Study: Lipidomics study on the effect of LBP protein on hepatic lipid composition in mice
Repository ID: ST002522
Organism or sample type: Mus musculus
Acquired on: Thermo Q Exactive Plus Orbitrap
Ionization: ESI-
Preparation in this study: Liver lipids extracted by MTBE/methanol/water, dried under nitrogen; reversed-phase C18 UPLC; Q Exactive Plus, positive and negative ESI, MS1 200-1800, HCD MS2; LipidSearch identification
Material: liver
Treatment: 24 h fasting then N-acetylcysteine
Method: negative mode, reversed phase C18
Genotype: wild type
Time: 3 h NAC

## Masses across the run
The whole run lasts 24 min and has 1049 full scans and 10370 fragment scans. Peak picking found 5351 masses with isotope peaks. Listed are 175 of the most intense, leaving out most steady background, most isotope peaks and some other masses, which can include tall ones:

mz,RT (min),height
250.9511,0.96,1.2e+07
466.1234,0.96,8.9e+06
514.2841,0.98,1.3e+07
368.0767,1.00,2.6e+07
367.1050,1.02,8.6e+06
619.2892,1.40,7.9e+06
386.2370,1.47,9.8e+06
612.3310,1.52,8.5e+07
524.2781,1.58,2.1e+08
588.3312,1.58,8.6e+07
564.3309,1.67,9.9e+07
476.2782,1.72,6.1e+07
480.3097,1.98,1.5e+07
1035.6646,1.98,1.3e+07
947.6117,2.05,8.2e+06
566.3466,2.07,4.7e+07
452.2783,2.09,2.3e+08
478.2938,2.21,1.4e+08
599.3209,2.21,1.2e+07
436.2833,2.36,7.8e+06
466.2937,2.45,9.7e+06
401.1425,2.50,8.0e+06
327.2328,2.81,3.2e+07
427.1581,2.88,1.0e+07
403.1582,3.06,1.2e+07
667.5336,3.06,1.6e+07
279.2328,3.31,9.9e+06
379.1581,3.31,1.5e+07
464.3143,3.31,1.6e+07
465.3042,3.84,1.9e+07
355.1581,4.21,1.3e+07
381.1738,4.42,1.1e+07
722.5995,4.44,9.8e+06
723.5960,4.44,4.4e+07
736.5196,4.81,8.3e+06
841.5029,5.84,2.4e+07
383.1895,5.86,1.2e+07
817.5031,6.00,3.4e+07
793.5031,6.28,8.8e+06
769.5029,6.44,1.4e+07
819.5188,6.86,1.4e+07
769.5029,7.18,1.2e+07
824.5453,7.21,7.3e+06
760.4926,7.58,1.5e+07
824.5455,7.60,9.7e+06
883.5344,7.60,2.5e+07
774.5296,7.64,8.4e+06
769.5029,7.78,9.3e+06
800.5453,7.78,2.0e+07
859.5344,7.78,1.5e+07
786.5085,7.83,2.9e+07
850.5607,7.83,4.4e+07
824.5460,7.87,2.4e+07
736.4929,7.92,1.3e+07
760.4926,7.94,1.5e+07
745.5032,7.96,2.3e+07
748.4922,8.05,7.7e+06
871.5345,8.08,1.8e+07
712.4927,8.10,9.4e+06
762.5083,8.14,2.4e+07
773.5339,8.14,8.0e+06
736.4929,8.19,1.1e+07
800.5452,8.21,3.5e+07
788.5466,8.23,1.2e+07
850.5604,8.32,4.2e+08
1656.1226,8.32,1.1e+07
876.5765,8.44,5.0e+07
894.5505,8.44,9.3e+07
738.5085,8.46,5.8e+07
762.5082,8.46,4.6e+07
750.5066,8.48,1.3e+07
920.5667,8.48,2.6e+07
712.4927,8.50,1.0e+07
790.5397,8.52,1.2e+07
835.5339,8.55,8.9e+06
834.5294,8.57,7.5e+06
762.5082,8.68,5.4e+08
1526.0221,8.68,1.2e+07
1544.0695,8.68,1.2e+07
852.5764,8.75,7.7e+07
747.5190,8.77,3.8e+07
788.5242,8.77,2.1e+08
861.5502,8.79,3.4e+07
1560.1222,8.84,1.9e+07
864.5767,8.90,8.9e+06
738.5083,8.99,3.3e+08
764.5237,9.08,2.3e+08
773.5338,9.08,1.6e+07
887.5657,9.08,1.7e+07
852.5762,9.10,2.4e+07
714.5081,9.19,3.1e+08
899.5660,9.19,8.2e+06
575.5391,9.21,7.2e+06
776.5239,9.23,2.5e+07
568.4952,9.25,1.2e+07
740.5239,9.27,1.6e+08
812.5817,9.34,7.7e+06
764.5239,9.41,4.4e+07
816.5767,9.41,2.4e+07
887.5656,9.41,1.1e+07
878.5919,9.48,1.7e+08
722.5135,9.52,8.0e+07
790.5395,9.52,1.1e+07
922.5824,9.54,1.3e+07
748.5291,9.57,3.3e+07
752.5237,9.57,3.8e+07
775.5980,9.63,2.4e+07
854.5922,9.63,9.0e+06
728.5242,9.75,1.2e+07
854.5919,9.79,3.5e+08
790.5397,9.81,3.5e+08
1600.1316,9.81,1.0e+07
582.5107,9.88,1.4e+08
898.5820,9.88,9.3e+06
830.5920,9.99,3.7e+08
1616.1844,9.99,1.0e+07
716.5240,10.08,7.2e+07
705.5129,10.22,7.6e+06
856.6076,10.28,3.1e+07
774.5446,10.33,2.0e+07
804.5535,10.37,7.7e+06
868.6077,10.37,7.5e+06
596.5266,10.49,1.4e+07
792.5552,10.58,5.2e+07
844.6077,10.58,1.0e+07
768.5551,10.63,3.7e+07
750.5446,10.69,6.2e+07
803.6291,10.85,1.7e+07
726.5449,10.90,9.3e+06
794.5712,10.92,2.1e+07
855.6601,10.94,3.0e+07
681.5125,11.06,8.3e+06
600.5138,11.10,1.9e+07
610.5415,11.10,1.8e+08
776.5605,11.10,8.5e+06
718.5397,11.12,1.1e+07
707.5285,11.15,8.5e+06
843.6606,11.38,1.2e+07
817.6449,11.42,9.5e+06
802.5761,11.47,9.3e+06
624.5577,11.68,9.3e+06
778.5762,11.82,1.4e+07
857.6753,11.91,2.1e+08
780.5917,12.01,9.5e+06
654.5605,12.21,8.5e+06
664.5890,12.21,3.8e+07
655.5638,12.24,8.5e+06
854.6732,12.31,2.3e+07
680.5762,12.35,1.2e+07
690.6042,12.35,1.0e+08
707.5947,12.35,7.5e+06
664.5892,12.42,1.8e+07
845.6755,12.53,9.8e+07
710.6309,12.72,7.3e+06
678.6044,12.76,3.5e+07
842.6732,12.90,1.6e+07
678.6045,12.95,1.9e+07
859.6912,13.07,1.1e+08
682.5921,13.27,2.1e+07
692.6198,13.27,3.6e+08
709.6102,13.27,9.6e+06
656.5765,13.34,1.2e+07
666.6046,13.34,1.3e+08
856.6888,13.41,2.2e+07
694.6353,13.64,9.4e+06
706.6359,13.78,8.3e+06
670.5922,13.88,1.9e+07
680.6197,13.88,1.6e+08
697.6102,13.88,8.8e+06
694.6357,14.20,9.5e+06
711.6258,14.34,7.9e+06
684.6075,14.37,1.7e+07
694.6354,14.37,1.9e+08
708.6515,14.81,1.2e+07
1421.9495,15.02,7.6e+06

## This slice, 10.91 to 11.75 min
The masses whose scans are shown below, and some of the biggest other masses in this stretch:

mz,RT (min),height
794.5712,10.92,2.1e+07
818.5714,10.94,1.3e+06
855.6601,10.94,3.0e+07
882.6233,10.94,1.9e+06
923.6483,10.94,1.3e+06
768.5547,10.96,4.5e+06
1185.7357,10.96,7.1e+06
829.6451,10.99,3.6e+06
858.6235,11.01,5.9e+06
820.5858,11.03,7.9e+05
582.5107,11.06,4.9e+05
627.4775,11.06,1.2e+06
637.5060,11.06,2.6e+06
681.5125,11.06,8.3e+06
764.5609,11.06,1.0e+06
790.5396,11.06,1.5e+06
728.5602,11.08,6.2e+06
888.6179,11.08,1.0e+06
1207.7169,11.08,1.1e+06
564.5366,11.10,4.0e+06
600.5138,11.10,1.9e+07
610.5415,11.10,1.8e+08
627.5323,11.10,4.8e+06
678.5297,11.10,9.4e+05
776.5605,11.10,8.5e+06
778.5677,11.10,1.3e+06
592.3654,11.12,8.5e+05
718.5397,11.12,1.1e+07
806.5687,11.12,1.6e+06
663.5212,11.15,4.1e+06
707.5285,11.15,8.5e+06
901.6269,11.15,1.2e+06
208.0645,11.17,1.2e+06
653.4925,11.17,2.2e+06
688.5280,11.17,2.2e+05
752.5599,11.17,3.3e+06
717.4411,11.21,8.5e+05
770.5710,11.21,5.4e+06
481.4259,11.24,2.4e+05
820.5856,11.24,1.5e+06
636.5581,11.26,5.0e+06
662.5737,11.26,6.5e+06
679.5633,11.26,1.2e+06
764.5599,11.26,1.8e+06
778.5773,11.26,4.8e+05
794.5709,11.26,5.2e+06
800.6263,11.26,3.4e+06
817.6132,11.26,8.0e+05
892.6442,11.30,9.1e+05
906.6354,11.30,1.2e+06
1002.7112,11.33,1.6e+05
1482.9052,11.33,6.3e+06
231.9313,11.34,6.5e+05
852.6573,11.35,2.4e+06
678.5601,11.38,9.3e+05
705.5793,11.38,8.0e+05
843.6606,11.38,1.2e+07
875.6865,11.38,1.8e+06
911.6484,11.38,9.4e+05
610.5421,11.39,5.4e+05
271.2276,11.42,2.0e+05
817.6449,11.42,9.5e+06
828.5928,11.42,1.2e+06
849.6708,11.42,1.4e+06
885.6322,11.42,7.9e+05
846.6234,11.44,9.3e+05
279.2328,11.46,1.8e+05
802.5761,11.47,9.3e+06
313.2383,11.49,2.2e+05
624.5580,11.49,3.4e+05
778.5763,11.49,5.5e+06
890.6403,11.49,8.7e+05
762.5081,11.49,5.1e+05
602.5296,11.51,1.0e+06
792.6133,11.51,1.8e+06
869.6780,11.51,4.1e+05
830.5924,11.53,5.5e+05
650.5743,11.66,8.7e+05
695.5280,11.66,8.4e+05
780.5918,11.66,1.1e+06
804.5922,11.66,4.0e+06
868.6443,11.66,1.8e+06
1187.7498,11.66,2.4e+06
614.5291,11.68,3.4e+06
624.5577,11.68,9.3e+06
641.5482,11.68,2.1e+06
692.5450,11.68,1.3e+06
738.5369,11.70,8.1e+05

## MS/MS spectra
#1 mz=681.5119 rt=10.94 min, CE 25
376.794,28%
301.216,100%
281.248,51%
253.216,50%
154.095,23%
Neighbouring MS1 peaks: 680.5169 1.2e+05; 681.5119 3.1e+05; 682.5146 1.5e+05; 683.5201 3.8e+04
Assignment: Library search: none. Ranked ion formulas (unconfirmed): C44H65N4O2- 0.18.

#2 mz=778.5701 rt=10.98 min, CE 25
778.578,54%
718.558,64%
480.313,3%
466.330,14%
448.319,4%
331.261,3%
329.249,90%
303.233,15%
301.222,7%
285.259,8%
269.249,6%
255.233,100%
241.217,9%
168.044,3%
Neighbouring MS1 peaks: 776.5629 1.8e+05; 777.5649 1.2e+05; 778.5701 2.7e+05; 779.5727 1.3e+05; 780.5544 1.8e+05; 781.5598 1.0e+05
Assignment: Ion formula probably C45H79NO7P-. What was isolated is the M+2 isotope of that ion.

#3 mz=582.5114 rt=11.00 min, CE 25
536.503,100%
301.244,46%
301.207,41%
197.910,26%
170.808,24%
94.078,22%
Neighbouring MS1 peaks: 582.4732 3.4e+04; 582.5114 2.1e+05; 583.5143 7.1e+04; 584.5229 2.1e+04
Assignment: Ion formula probably C35H68NO5-. This scan alone may not settle the call.

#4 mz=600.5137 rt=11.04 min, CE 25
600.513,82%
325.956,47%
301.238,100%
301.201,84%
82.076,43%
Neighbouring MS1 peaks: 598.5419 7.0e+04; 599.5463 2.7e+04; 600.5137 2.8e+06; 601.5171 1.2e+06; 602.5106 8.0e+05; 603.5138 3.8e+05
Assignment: Composition C36H71ClNO3-; not identified further. This ion alone may not settle the call.

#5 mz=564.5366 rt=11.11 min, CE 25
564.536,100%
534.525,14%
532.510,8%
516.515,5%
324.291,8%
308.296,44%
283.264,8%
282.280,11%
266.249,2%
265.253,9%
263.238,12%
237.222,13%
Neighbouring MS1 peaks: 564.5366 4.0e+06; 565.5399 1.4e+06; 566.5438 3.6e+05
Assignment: Comes out with scan 4, and the two masses fit one molecule, C36H71NO3, as [M+Cl]- there and [M-H]- here. [M-H]- of Cer 36:1;O2, C36H71NO3; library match, given at the level the spectrum supports. Class: ceramide.
Annotated peaks: 237.222 C16H29O- | 263.238 C18H31O- | 265.253 C18H33O- | 282.280 C18H36NO- | 283.264 C18H35O2- | 308.296 C20H38NO- | 324.291 C20H38NO2- | 532.510 C35H66NO2- (CH4O lost) | 534.525 C35H68NO2- (CH2O lost) | 564.536 precursor

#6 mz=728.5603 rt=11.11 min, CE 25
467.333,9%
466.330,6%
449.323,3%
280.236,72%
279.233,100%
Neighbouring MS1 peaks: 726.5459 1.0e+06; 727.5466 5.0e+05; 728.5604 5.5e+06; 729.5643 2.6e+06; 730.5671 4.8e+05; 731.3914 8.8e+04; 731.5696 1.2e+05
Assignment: Ion formula probably C41H79NO7P-.
Annotated peaks: 279.233 C18H31O2- | 466.330 C23H49NO6P-

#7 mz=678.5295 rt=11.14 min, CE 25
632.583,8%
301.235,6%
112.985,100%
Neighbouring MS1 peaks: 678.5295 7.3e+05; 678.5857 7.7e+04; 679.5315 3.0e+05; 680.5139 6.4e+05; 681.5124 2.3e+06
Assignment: Appears at about the same time as scan 5, and together they fit one molecule, C36H71NO3, as [M-H]- there and [M+CF3COO]- here. Going by this scan only: Ion formula probably C38H73NNaO7-. This ion alone may not settle the call.
Annotated peaks: 112.985 C2H2NaO4-

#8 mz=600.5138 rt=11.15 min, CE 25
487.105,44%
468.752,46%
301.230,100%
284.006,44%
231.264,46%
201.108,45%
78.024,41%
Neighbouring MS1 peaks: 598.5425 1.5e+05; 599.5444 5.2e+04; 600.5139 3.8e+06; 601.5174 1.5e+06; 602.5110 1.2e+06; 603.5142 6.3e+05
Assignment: Elutes with scan 5, and together they fit one molecule, C36H71NO3, as [M-H]- there and [M+Cl]- here. So this ion is probably C36H71ClNO3-.

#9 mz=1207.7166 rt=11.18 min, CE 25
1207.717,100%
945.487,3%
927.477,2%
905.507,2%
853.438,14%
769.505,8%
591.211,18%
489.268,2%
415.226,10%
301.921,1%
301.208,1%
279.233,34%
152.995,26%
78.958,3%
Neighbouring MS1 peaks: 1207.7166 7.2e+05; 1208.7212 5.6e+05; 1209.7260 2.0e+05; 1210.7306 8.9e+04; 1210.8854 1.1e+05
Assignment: Ion formula probably C63H110NaO16P2-. This ion alone may not settle the call.
Annotated peaks: 279.233 C18H31O2- | 769.505 C44H76NaO5P2- | 853.438 C42H72NaO12P2- | 905.507 C47H80NaO11P2- | 1207.717 precursor

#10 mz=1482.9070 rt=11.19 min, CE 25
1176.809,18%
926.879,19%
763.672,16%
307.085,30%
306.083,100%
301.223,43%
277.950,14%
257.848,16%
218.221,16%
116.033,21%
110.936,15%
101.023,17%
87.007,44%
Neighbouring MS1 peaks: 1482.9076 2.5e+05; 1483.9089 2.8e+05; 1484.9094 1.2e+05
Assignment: Ion formula probably C73H132N3O27-. This scan alone may not settle the call.

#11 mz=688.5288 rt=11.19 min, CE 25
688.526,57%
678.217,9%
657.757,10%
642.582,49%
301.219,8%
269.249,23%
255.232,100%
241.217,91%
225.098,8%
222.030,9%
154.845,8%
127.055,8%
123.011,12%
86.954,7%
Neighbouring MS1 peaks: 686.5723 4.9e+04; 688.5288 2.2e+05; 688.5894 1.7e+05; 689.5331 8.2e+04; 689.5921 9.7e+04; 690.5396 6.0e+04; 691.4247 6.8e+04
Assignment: Likely the lipid PE O-33:1 (C38H76NO7P, [M-H]-).
Annotated peaks: 127.055 C10H7- | 241.217 C15H29O2- | 255.232 C16H31O2- | 269.249 C17H33O2- | 688.526 precursor

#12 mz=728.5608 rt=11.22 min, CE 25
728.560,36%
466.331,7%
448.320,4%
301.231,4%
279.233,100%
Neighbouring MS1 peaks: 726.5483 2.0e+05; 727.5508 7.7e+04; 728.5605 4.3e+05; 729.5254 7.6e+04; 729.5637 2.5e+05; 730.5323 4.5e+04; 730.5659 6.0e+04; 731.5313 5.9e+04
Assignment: A weak lead: PE O-36:2, C41H80NO7P, [M-H]-.
Annotated peaks: 279.233 C18H31O2- | 448.320 C23H47NO5P- | 466.331 C23H49NO6P- | 728.560 precursor

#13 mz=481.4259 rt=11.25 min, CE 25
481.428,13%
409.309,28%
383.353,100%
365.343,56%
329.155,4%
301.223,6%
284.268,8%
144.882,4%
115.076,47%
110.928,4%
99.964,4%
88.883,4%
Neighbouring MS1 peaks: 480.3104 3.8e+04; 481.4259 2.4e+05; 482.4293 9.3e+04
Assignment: Ion formula probably C30H57O4-.
Annotated peaks: 115.076 C6H11O2- | 365.343 C24H45O2- | 383.353 C24H47O3- (C6H10O lost) | 481.428 precursor

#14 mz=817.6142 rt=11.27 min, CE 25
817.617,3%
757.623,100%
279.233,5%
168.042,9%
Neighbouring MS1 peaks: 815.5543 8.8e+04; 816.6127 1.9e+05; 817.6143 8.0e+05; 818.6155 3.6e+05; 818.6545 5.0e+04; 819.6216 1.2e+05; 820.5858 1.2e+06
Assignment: Ion formula probably C45H87NO9P-. What was isolated is the M+1 isotope of that ion.

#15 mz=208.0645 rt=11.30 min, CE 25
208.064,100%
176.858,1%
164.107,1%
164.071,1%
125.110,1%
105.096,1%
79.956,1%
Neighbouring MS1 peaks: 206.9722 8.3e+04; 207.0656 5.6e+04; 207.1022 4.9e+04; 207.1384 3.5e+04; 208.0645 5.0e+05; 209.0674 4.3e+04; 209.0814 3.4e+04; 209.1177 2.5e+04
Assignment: Ion formula probably C7H14NO4S-. This scan alone may not settle the call.

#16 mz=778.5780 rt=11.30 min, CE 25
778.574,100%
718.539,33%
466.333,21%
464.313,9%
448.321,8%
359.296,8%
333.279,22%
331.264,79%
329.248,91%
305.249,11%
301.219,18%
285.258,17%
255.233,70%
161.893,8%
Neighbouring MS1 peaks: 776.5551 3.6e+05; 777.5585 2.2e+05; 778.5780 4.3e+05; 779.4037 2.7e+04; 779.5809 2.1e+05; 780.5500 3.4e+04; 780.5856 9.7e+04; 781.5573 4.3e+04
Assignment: Likely formula C45H82NO7P ([M-H]-, ion C45H81NO7P-). Class: Glycerophospholipids.
Annotated peaks: 255.233 C16H31O2- | 285.258 C21H33- | 305.249 C20H33O2- | 329.248 C22H33O2- | 331.264 C22H35O2- | 333.279 C22H37O2- | 359.296 C24H39O2- | 464.313 C23H47NO6P- | 778.574 precursor

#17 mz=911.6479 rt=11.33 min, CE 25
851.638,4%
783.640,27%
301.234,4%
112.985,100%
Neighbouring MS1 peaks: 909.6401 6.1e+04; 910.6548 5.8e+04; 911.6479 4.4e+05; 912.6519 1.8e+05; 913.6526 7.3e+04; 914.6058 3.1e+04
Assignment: Ion formula probably C48H93N2NaO10P-. This ion alone may not settle the call.
Annotated peaks: 112.985 C2H2NaO4- | 783.640 C45H88N2O6P-

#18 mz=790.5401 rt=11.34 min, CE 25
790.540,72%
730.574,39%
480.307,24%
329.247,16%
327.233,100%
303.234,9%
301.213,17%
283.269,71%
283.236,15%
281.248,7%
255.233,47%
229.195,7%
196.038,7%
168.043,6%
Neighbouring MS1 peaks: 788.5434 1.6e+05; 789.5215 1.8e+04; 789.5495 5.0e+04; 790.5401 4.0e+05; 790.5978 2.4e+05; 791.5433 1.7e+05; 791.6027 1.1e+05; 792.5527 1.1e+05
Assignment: Likely formula C45H78NO8P ([M-H]-, ion C45H77NO8P-).

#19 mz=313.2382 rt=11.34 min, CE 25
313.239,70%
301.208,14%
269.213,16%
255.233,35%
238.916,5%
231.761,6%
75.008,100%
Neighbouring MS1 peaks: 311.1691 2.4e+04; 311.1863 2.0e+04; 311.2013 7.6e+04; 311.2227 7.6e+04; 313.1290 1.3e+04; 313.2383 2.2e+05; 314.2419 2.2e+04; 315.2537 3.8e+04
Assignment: Likely formula C18H34O4 ([M-H]-, ion C18H33O4-).

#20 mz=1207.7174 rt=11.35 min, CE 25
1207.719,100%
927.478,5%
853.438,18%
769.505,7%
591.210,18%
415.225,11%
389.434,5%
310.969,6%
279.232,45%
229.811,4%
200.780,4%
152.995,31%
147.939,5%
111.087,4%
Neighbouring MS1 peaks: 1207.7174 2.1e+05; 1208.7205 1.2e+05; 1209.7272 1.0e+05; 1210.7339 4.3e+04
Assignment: Ion formula probably C63H110NaO16P2-. This ion alone may not settle the call.
Annotated peaks: 279.232 C18H31O2- | 769.505 C44H76NaO5P2- | 853.438 C42H72NaO12P2- | 1207.719 precursor

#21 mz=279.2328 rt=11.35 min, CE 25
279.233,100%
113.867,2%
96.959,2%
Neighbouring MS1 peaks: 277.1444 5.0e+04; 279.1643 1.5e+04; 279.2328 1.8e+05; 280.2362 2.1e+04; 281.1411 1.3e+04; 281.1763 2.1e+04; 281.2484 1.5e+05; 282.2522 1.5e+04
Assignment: Ion formula probably C18H31O2-. Possibly formed in the source.

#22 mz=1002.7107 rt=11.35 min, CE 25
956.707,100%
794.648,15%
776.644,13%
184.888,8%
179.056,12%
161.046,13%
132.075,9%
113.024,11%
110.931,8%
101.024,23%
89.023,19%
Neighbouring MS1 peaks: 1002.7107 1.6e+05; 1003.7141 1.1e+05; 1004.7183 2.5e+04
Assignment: Composition C54H100NO15-; not identified further.

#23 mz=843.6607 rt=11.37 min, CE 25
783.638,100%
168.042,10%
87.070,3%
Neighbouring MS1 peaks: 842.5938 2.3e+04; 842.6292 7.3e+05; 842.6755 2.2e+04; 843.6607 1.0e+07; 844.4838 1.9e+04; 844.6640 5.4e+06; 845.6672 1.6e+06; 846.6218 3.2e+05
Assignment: sphingomyelin; SM 41:2;O2; C46H91N2O6P; [M+HCOO]-.
Annotated peaks: 168.042 C4H11NO4P- | 783.638 C45H88N2O6P- (C2H4O2 lost)

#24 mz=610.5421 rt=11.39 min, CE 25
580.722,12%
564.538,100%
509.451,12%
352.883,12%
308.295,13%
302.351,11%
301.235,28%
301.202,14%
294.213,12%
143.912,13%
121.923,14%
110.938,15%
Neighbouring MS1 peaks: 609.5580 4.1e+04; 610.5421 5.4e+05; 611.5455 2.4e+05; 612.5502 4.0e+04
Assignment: Ion formula probably C37H72NO5-.

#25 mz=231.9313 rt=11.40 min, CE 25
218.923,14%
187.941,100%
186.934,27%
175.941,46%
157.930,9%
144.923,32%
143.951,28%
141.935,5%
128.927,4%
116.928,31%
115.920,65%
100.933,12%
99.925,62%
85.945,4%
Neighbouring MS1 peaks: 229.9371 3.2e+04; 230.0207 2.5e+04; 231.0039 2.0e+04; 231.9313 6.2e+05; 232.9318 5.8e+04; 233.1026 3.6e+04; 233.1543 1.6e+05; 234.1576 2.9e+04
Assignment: Likely inorganic or metal-containing ion.

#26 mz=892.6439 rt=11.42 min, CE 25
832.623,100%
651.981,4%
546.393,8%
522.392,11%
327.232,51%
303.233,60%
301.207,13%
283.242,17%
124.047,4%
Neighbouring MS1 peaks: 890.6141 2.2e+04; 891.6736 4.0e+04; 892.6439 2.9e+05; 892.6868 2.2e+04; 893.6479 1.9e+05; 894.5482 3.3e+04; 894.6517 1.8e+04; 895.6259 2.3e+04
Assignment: Likely the lipid PC O-42:6 (C50H90NO7P, [M+HCOO]-).
Annotated peaks: 303.233 C20H31O2- | 327.232 C22H31O2- | 522.392 C27H57NO6P- | 546.393 C29H57NO6P- | 832.623 C49H87NO7P- (C2H4O2 lost)

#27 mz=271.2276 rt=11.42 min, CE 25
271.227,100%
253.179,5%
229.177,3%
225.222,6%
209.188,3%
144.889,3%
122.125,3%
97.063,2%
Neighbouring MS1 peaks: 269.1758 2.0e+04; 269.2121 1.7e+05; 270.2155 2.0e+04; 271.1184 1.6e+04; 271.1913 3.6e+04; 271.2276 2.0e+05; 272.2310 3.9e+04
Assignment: Composition C16H31O3-; not identified further. This scan alone may not settle the call.

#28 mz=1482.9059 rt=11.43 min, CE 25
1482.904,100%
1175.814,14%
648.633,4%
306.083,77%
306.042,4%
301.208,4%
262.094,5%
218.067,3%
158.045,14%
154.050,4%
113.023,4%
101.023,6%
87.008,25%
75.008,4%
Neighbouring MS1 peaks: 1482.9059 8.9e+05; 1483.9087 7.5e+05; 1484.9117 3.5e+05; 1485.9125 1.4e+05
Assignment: [M-H]- of C73H133N3O27; a weak lead is CCCCCCCCCCCCCC=CC(O)C(COC1OC(CO)C(OC2OC(CO)C(OC3OC(CO)C(O)C(O)C3NC(C)=O)C(OC3(C(=O)O)CC(O)C(NC(=O)CO)C(C(O)C(O)CO)O3)C2O)C(O)C1O)NC(=O)CCCCCCCCCCCCCCCCCCCCCCC or something close to it.
Structure candidates for C73H133N3O27 [M-H]-, most likely first: CCCCCCCCCCCCCC=CC(O)C(COC1OC(CO)C(OC2OC(CO)C(OC3OC(CO)C(O)C(O)C3NC(C)=O)C(OC3(C(=O)O)CC(O)C(NC(=O)CO)C(C(O)C(O)CO)O3)C2O)C(O)C1O)NC(=O)CCCCCCCCCCCCCCCCCCCCCCC 18% | other 82%
Annotated peaks: 154.050 C7H8NO3- | 158.045 C6H8NO4- | 218.067 C8H12NO6- | 262.094 C10H16NO7- | 306.042 C5H12N3O12- | 306.083 C11H16NO9- | 1175.814 C62H115N2O18- | 1482.904 precursor

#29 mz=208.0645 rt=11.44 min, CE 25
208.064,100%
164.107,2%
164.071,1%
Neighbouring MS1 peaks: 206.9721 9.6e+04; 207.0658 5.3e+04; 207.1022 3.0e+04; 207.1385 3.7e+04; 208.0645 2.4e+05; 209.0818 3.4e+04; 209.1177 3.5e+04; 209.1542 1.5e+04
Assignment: Ion formula probably C7H14NO4S-. This scan alone may not settle the call.

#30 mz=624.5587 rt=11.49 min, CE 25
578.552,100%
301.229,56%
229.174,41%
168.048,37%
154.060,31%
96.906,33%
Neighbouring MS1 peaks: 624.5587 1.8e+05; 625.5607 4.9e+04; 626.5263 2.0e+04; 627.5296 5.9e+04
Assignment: Composition C38H74NO5-; not identified further. This scan alone may not settle the call.

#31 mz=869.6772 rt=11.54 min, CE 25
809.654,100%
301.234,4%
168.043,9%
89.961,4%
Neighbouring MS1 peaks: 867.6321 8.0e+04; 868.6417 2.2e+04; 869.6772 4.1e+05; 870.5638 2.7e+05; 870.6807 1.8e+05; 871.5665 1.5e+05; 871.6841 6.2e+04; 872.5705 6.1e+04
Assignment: Ion formula probably C49H94N2O8P-.
Annotated peaks: 168.043 C4H11NO4P- | 809.654 C47H90N2O6P- (C2H4O2 lost)

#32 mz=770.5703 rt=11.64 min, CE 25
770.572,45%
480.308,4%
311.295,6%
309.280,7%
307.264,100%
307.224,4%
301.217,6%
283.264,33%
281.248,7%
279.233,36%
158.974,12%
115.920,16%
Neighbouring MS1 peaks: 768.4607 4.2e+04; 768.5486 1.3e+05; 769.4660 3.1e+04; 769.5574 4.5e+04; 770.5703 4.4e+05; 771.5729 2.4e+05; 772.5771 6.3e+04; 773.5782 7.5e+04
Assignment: Lipid: PE 18:0_20:2 (C43H82NO8P, [M-H]-).
Annotated peaks: 279.233 C18H31O2- | 281.248 C18H33O2- | 283.264 C18H35O2- | 301.217 C20H29O2- | 307.264 C20H35O2- | 309.280 C20H37O2- | 311.295 C20H39O2- | 770.572 precursor

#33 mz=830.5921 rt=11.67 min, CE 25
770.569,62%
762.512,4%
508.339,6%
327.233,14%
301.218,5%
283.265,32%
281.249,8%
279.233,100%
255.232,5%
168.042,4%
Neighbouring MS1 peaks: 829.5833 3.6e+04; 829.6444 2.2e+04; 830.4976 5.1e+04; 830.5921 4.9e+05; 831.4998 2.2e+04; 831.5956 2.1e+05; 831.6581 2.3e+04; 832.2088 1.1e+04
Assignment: Lipid: PC 18:0_18:2 (C44H84NO8P, [M+HCOO]-).
Annotated peaks: 255.232 C16H31O2- | 279.233 C18H31O2- | 281.249 C18H33O2- | 301.218 C20H29O2- | 327.233 C22H31O2- | 508.339 C25H51NO7P- | 770.569 C43H81NO8P- (C2H4O2 lost)

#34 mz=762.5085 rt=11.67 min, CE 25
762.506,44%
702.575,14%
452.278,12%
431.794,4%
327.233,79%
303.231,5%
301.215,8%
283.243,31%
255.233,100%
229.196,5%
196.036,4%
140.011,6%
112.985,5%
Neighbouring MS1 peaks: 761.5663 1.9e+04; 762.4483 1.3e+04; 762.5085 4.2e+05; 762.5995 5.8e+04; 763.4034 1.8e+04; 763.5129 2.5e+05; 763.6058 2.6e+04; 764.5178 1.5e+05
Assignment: PE 16:0_22:6, C43H74NO8P, [M-H]-; phosphatidylethanolamine by its class-specific fragments.
Annotated peaks: 140.011 C2H7NO4P- | 229.196 C17H25- | 255.233 C16H31O2- | 283.243 C21H31- | 327.233 C22H31O2- | 452.278 C21H43NO7P- | 762.506 precursor

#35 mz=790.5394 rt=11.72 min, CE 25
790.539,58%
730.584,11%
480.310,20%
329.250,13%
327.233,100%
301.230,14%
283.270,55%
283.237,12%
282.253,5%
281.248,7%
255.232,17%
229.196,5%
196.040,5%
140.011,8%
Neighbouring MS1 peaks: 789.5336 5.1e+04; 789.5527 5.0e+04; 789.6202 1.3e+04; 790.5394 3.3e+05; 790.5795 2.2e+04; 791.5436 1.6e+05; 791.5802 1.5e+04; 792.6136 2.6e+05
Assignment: Likely formula C45H78NO8P ([M-H]-, ion C45H77NO8P-). Class: Glycerophospholipids.
Annotated peaks: 140.011 C2H7NO4P- | 229.196 C17H25- | 255.232 C16H31O2- | 281.248 C18H33O2- | 327.233 C22H31O2- | 480.310 C23H47NO7P- | 790.539 precursor

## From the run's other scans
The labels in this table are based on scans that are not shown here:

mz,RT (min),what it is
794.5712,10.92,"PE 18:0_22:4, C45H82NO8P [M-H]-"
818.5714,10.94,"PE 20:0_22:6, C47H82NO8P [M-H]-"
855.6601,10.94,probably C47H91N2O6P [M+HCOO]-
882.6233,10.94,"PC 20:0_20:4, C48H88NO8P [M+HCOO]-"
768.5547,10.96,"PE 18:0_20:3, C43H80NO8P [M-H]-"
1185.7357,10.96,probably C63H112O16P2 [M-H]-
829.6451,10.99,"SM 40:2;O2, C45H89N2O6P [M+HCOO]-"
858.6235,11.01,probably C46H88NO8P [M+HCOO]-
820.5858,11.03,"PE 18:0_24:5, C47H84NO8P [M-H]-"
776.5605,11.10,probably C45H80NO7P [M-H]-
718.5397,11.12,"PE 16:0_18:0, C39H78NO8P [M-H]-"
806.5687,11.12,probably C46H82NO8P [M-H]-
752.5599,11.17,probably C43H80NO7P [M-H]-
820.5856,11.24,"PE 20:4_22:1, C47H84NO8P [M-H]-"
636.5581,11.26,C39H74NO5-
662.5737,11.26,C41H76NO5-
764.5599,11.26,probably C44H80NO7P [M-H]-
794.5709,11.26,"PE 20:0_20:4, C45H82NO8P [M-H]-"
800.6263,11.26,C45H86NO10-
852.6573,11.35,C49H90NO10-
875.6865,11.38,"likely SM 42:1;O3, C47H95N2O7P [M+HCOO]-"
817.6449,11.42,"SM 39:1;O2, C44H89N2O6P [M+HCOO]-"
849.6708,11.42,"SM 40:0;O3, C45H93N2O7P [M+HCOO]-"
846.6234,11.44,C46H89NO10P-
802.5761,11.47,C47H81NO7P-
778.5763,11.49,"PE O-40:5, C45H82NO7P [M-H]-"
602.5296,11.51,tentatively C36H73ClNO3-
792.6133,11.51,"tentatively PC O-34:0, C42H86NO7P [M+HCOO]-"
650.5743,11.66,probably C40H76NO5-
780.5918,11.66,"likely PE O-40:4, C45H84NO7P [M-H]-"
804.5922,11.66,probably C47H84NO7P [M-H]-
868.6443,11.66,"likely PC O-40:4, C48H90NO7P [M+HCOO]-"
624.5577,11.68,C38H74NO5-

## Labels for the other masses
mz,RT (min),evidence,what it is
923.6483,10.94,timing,probably [M+HCOO+HCOONa]- of the molecule that gives 855.6601 (C47H91N2O6P)
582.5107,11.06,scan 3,tentatively C35H68NO5-
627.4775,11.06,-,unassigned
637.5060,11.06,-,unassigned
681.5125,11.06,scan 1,unassigned
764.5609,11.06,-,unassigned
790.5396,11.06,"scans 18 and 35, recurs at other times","probably C45H78NO8P [M-H]- (perhaps background, or a peak's tail)"
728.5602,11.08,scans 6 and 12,"tentatively PE O-36:2, C41H80NO7P [M-H]-"
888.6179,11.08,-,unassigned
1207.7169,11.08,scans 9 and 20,tentatively C63H110NaO16P2-
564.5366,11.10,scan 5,"putatively Cer 36:1;O2, C36H71NO3 [M-H]-"
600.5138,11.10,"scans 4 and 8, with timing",probably [M+Cl]- of the molecule that gives 564.5366 (putatively Cer 36:1;O2)
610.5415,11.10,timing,probably [M+HCOO]- of the molecule that gives 564.5366 (putatively Cer 36:1;O2)
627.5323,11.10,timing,probably [M+NO3]- of the molecule that gives 564.5366 (putatively Cer 36:1;O2)
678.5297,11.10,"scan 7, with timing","tentatively C38H73NNaO7-, though it may just be [M+CF3COO]- of the molecule that gives 564.5366 (putatively Cer 36:1;O2)"
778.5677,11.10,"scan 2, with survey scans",probably an isotope peak of 776.5605
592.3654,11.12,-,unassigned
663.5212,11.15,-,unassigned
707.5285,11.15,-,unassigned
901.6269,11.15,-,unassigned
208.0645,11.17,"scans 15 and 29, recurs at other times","tentatively C7H14NO4S- (perhaps background, or a peak's tail)"
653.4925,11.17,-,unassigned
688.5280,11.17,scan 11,"likely PE O-33:1, C38H76NO7P [M-H]-"
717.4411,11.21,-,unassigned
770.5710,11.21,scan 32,"PE 18:0_20:2, C43H82NO8P [M-H]-"
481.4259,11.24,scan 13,tentatively C30H57O4-
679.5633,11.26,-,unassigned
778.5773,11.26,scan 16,probably C45H82NO7P [M-H]-
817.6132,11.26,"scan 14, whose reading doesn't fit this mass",unassigned
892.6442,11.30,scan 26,"likely PC O-42:6, C50H90NO7P [M+HCOO]-"
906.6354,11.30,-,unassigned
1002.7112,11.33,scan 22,probably C54H100NO15-
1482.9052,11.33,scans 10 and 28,"tentatively CCCCCCCCCCCCCC=CC(O)C(COC1OC(CO)C(OC2OC(CO)C(OC3OC(CO)C(O)C(O)C3NC(C)=O)C(OC3(C(=O)O)CC(O)C(NC(=O)CO)C(C(O)C(O)CO)O3)C2O)C(O)C1O)NC(=O)CCCCCCCCCCCCCCCCCCCCCCC or an isomer, C73H133N3O27 [M-H]-"
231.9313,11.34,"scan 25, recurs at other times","probably an inorganic or metal-containing ion (perhaps background, or a peak's tail)"
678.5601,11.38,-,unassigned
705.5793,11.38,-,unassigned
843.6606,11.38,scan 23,"SM 41:2;O2, C46H91N2O6P [M+HCOO]-"
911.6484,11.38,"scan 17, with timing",probably [M+HCOO+HCOONa]- of the molecule that gives 843.6606 (SM 41:2;O2)
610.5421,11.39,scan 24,tentatively C37H72NO5-
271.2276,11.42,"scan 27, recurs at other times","probably C16H31O3- (perhaps background, or a peak's tail)"
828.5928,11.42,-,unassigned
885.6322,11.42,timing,probably [M+HCOO+HCOONa]- of the molecule that gives 817.6449 (SM 39:1;O2)
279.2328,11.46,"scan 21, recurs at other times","tentatively C18H31O2- (perhaps background, or a peak's tail)"
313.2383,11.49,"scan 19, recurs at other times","probably C18H34O4 [M-H]- (perhaps background, or a peak's tail)"
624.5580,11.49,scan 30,probably C38H74NO5-
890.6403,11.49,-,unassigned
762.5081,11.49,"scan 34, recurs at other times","PE 16:0_22:6, C43H74NO8P [M-H]- (perhaps background, or a peak's tail)"
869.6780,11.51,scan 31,tentatively C49H94N2O8P-
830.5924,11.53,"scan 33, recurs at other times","PC 18:0_18:2, C44H84NO8P [M+HCOO]- (perhaps background, or a peak's tail)"
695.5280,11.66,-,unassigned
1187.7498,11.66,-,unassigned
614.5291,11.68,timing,probably [M+Cl]- of the molecule that gives 624.5577 (C37H73NO3)
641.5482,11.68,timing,probably [M+NO3]- of the molecule that gives 624.5577 (C37H73NO3)
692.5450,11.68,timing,probably [M+HCOO+HCOONa]- of the molecule that gives 624.5577 (C37H73NO3)
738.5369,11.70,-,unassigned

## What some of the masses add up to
- At 10.94 min, 2 masses probably come from one molecule, C47H91N2O6P: 855.6601 [M+HCOO]- and 923.6483 [M+HCOO+HCOONa]-.
- At 11.10 min, 4 masses probably come from one molecule, putatively Cer 36:1;O2 (C36H71NO3): 564.5366 [M-H]-, 610.5415 [M+HCOO]-, 600.5138 [M+Cl]- and 627.5323 [M+NO3]-.
- At 11.38 min, 2 masses probably come from one molecule, SM 41:2;O2 (C46H91N2O6P): 843.6606 [M+HCOO]- and 911.6484 [M+HCOO+HCOONa]-.
- At 11.42 min, 2 masses probably come from one molecule, SM 39:1;O2 (C44H89N2O6P): 817.6449 [M+HCOO]- and 885.6322 [M+HCOO+HCOONa]-.
- At 11.68 min, 4 masses probably come from one molecule, C37H73NO3: 624.5577 [M+HCOO]-, 614.5291 [M+Cl]-, 641.5482 [M+NO3]- and 692.5450 [M+HCOO+HCOONa]-.